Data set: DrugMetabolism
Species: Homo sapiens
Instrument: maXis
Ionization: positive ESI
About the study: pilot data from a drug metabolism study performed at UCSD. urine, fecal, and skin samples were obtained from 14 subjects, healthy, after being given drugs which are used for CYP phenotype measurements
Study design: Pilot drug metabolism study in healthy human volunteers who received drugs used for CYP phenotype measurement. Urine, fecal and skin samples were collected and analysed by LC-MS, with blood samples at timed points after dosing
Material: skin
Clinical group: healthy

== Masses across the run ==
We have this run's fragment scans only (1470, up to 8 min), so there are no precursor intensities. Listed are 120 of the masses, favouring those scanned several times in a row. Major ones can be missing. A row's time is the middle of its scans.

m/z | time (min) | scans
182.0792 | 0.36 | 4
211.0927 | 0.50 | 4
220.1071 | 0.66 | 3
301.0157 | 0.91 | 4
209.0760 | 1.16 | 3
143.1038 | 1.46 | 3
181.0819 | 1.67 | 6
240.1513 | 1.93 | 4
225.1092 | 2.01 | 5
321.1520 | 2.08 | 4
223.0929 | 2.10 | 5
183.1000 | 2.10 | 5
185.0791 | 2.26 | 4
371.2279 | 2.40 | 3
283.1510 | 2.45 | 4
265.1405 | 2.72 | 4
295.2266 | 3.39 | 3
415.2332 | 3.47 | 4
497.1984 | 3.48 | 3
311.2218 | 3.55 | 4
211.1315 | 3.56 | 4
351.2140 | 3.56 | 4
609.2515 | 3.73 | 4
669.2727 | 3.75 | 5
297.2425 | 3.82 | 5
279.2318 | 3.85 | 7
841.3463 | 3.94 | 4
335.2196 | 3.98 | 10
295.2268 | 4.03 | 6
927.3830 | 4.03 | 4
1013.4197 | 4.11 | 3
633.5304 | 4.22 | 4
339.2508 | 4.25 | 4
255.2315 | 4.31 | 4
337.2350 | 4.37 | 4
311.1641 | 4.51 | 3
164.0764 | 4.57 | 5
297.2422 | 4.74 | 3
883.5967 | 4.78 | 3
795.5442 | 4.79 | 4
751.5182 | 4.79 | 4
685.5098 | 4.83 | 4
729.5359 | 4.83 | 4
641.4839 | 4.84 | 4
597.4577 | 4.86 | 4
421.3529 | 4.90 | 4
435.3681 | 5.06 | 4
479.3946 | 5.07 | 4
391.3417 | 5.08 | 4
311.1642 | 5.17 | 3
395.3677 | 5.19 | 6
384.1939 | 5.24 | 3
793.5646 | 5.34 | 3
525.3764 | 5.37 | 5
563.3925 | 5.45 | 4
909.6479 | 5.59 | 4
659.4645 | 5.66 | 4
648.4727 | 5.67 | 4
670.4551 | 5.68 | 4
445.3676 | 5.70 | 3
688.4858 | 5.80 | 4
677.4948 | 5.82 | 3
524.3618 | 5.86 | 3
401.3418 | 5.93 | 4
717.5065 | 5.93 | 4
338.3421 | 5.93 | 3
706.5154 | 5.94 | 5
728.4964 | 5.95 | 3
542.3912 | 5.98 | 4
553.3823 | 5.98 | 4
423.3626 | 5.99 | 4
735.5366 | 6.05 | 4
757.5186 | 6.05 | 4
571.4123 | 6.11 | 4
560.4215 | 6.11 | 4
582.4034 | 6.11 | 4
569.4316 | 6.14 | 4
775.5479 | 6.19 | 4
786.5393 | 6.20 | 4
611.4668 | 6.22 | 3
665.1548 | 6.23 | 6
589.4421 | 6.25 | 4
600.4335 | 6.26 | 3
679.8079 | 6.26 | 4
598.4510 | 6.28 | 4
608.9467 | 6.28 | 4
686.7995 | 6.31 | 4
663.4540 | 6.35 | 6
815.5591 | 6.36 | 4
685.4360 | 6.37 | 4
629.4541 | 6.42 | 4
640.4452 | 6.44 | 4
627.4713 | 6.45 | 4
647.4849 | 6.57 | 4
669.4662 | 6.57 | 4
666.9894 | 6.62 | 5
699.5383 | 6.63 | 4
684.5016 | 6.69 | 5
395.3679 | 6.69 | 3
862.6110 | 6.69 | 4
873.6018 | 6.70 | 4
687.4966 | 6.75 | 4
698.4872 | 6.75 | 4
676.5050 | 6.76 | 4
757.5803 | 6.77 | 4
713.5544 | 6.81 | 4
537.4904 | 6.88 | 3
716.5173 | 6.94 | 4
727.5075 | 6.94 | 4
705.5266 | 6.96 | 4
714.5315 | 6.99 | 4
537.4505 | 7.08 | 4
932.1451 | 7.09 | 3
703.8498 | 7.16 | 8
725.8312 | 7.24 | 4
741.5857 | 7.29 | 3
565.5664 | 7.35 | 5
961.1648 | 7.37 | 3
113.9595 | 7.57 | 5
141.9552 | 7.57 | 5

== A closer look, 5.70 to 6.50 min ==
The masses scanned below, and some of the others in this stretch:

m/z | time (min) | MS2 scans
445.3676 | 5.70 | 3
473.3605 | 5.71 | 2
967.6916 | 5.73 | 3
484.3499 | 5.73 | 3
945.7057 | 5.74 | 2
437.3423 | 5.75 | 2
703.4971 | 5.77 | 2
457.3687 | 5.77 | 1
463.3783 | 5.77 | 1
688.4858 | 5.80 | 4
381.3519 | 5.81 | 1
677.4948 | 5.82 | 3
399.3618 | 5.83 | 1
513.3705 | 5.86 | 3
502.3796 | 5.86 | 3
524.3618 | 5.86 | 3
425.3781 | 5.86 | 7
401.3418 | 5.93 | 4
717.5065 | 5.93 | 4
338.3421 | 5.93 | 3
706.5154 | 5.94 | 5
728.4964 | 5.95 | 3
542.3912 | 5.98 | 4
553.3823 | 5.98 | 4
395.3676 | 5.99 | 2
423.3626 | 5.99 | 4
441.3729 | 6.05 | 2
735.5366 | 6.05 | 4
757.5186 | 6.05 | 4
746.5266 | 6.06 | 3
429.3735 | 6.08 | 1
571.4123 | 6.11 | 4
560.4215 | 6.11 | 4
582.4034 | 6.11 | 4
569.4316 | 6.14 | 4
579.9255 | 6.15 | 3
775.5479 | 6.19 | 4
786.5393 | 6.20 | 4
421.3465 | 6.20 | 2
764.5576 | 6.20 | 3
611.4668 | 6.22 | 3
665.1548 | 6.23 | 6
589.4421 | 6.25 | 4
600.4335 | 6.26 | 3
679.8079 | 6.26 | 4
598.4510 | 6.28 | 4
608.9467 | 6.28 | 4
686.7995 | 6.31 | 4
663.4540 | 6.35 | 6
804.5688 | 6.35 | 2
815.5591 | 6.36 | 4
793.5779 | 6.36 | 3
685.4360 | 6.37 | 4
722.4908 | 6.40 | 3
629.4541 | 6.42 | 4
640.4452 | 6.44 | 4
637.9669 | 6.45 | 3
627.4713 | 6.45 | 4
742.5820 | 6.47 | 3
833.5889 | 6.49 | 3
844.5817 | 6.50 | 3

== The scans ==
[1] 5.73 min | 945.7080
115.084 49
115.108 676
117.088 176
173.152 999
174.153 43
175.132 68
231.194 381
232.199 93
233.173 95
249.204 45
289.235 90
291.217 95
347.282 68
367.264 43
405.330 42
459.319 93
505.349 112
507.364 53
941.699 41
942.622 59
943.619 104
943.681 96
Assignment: Tentative composition C49H101O16+. Confidence 0.53.
Candidates for C49H100O16 [M+H]+, with the chance of each:
  CCCCOC(C)COC(C)COC(C)COC(C)COC(C)COC(C)COC(C)COC(C)COC(C)COC(C)COC(C)COC(C)COC(C)COC(C)COC(C)CO: 0.11
  CCCCOCC(C)OCC(C)OCC(C)OCC(C)OCC(C)OCC(C)OCC(C)OCC(C)OCC(C)OCC(C)OCC(C)OCC(C)OCC(C)OCC(C)OCC(C)O (in silico): 0.07
  CC(C)COC(C)COC(C)COC(C)COC(C)COC(C)COC(C)COC(C)COC(C)COC(C)COC(C)COC(C)COC(C)COC(C)COC(C)COC(C)CO: 0.06
  other: 0.76

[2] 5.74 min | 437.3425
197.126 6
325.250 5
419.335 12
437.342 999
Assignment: Tentative composition C30H45O2+. This scan alone may not settle the call.

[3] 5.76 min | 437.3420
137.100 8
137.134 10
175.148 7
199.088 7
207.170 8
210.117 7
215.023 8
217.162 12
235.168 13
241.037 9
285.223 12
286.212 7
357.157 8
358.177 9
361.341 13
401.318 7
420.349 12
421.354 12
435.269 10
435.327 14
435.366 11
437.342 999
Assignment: Losses from the precursor: 2 H2O to 401.318. Tentative composition C30H45O2+. This scan alone may not settle the call.

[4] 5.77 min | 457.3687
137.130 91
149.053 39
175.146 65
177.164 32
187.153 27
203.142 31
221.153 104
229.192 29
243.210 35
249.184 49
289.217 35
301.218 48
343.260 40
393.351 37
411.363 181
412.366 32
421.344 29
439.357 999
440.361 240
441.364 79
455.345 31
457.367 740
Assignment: Composition C30H49O3+; not identified further. Confidence 1.00.

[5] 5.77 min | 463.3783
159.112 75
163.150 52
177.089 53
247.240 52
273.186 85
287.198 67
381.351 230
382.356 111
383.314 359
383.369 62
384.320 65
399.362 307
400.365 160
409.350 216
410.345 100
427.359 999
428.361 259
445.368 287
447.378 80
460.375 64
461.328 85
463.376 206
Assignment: Composition C29H51O4+; not identified further. Confidence 0.99. Class: Steroids and steroid derivatives.

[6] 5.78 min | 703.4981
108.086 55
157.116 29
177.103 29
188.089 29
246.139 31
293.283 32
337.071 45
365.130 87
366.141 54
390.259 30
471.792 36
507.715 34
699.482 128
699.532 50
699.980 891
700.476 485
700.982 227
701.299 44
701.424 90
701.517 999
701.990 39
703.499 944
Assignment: Composition C36H72NaO11+; not identified further. Another ion of the same compound would help confirm this. Much of the strong signal is not assigned to this ion.

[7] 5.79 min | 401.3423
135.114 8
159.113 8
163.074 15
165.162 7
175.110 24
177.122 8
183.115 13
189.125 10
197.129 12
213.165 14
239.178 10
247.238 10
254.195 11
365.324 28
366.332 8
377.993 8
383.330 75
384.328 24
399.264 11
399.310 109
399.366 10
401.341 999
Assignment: Losses from the precursor: H2O to 383.330. C27H45O2+; most likely C27H44O2 as [M+H]+. No structure assigned.

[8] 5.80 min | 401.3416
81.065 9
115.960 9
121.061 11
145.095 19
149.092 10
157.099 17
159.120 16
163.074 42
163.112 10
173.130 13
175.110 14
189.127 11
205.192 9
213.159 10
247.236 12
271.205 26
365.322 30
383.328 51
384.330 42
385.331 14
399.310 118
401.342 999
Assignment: Losses from the precursor: H2O to 383.328. Tentative composition C27H45O2+.

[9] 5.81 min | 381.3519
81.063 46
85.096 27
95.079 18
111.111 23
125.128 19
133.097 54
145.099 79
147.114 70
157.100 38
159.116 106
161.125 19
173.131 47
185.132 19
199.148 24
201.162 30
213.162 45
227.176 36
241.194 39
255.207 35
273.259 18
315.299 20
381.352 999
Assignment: Composition C28H45+; not identified further. Confidence 0.95. Class: Steroids and steroid derivatives.

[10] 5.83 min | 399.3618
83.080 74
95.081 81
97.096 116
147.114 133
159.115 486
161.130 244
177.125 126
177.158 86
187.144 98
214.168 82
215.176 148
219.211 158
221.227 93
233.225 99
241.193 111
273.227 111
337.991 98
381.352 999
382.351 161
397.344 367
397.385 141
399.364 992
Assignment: Composition C28H47O+; not identified further. Confidence 0.92. Class: Steroids and steroid derivatives.
Candidates for C28H46O [M+H]+, with the chance of each:
  19-methyl-9,10-seco-5,7,10(19)-cholestatrien-3-ol, CC=C1CCC(O)CC1=CC=C1CCCC2(C)C1CCC2C(C)CCCC(C)C: 0.14
  ergosta-5,7-dien-3betabeta-ol, CC(C)C(C)CCC(C)C1CCC2C3=CC=C4CC(O)CCC4(C)C3CCC21C: 0.13
  22-Dihydroergocalciferol, C=C1CCC(O)CC1=CC=C1CCCC2(C)C1CCC2C(C)CCC(C)C(C)C: 0.11
  other: 0.62

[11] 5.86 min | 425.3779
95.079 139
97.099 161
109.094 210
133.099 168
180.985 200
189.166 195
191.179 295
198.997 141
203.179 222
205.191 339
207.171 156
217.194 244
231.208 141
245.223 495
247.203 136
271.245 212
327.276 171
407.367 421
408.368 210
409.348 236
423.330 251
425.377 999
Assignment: Losses from the precursor: H2O to 407.367. Composition C30H49O+; not identified further.

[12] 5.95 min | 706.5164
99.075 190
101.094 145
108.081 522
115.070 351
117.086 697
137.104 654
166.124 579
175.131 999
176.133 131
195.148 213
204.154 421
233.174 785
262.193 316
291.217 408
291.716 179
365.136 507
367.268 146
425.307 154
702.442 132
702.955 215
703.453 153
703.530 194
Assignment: Tentative composition C41H73NO6P+. Another ion of the same compound would help confirm this.

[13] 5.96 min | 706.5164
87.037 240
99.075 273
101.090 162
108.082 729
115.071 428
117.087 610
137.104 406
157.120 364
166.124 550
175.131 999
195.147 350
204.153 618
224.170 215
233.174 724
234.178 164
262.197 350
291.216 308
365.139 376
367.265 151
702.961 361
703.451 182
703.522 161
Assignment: Tentative composition C41H73NO6P+. Another ion of the same compound would help confirm this.

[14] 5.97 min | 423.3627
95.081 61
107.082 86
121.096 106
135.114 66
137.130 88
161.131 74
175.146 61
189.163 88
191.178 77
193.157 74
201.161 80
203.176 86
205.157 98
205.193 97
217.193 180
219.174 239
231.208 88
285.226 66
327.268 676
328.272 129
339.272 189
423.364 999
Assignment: C30H47O+; most likely C30H46O as [M+H]+. No structure assigned. Confidence 0.84.

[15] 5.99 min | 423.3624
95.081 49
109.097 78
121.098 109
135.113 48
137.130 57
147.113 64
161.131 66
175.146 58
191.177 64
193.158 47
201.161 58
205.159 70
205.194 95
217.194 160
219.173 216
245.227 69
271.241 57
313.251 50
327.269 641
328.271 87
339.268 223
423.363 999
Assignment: Tentative composition C30H47O+. Confidence 0.88.

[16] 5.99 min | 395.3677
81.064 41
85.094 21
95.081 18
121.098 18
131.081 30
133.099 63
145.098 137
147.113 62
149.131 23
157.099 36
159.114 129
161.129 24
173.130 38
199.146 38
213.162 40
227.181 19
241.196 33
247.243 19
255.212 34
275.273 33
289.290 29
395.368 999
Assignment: Tentative composition C29H47+.

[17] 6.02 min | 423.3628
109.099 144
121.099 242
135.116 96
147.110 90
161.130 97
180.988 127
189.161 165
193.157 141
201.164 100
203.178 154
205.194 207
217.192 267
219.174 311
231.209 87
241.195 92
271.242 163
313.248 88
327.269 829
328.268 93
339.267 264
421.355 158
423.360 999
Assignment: C30H47O+; most likely C30H46O as [M+H]+. No structure assigned. Confidence 0.82.

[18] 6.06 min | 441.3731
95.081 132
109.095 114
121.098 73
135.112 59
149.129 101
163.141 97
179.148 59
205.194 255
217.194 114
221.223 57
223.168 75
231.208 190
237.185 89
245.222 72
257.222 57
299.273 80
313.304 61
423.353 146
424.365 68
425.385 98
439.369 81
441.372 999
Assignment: Tentative composition C30H49O2+.

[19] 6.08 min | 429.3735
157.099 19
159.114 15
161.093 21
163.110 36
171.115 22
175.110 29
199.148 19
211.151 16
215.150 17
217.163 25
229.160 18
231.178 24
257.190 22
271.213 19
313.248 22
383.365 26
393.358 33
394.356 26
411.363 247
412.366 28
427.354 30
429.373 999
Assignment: Composition C29H49O2+; not identified further. Confidence 0.94.

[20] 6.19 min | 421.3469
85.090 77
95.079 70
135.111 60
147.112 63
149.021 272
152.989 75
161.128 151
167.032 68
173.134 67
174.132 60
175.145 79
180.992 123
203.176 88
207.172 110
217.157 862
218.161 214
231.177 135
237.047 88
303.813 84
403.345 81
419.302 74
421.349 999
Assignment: Tentative composition C30H45O+.

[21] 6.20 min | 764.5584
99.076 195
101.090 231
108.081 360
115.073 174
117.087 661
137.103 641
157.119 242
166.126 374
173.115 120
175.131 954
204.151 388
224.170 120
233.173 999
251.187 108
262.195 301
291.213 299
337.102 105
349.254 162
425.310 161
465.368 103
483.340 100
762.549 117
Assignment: A weak lead: HexCer 36:2;O3, C42H79NO9, [M+Na]+. Another ion of the same compound would help confirm this. Confidence 0.59.

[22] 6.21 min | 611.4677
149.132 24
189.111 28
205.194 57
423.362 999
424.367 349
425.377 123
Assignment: C39H63O5+; most likely C39H62O5 as [M+H]+. No structure assigned. Confidence 0.87. Class: Prenol lipids.

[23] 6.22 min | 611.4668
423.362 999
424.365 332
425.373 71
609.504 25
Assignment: C39H63O5+; most likely C39H62O5 as [M+H]+. No structure assigned. Confidence 0.89. Class: Prenol lipids.

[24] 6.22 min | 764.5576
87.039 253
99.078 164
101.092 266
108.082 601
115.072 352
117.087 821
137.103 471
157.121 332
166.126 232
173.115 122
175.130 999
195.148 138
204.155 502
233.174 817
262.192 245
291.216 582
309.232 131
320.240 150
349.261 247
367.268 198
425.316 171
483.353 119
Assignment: Likely the lipid HexCer 36:2;O3 (C42H79NO9, [M+Na]+). Another ion of the same compound would help confirm this. Confidence 0.72.

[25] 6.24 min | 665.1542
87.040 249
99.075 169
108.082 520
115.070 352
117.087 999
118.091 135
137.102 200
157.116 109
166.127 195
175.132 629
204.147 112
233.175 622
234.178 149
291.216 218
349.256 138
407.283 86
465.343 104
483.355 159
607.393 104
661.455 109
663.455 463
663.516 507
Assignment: Small ions: 108.082 C7H10N+. No confident formula. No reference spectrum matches.

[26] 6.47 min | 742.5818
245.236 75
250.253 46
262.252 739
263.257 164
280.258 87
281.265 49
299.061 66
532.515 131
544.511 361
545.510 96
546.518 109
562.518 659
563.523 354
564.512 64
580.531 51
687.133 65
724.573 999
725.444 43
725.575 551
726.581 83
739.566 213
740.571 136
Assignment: C42H80NO9+; most likely C42H79NO9 as [M+H]+. No structure assigned. Confidence 0.96. Class: Sphingolipids.

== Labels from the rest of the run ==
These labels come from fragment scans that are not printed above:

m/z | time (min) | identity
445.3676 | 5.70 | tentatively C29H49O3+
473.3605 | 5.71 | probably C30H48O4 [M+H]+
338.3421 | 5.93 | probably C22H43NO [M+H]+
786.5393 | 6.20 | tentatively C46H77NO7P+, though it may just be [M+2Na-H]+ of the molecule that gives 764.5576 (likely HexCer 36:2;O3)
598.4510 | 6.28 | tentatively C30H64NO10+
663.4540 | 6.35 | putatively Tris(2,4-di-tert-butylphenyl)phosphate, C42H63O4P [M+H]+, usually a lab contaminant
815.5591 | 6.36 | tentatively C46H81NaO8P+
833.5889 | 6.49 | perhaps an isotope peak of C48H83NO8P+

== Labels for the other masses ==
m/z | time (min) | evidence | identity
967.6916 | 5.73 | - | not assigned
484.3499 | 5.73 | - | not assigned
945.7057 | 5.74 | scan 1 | tentatively C49H101O16+
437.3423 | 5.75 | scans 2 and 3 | tentatively C30H45O2+
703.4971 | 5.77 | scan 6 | probably C36H72NaO11+ (the spectrum may be mixed)
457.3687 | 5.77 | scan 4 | C30H49O3+
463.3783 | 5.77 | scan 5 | C29H51O4+
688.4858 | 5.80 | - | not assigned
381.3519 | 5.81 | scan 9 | C28H45+
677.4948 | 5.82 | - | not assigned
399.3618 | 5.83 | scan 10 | C28H47O+
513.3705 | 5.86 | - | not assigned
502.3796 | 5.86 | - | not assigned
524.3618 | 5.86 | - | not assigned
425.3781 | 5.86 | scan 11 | probably C30H49O+
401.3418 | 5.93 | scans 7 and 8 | probably C27H44O2 [M+H]+
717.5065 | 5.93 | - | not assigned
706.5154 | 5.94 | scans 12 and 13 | tentatively C41H73NO6P+
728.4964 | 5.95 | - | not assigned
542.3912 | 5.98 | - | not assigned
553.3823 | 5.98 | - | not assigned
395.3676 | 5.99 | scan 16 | tentatively C29H47+
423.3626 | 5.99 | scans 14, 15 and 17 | probably C30H46O [M+H]+
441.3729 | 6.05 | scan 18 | tentatively C30H49O2+
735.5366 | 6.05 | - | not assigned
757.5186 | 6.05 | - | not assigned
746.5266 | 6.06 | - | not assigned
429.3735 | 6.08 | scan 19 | C29H49O2+
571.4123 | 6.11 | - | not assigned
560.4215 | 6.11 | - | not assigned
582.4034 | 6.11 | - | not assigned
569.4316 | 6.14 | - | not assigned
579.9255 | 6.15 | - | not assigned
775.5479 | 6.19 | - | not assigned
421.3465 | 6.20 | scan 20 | tentatively C30H45O+
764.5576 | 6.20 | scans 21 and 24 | likely HexCer 36:2;O3, C42H79NO9 [M+Na]+
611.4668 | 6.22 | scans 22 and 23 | probably C39H62O5 [M+H]+
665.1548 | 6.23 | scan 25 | not assigned
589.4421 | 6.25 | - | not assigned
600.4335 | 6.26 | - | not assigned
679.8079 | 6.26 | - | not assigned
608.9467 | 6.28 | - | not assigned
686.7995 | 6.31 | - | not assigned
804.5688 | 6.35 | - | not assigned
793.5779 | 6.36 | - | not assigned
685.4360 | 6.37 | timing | probably [M+Na]+ of the molecule that gives 663.4540 (putatively Tris(2,4-di-tert-butylphenyl)phosphate), usually a lab contaminant
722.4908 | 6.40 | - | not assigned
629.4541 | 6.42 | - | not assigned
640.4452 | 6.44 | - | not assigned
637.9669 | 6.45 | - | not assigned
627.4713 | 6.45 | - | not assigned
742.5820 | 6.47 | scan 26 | probably C42H79NO9 [M+H]+
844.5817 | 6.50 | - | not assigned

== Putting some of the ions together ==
- At 6.35 min, 2 masses probably come from one molecule, putatively Tris(2,4-di-tert-butylphenyl)phosphate (C42H63O4P), usually a lab contaminant: 663.4540 [M+H]+ and 685.4360 [M+Na]+.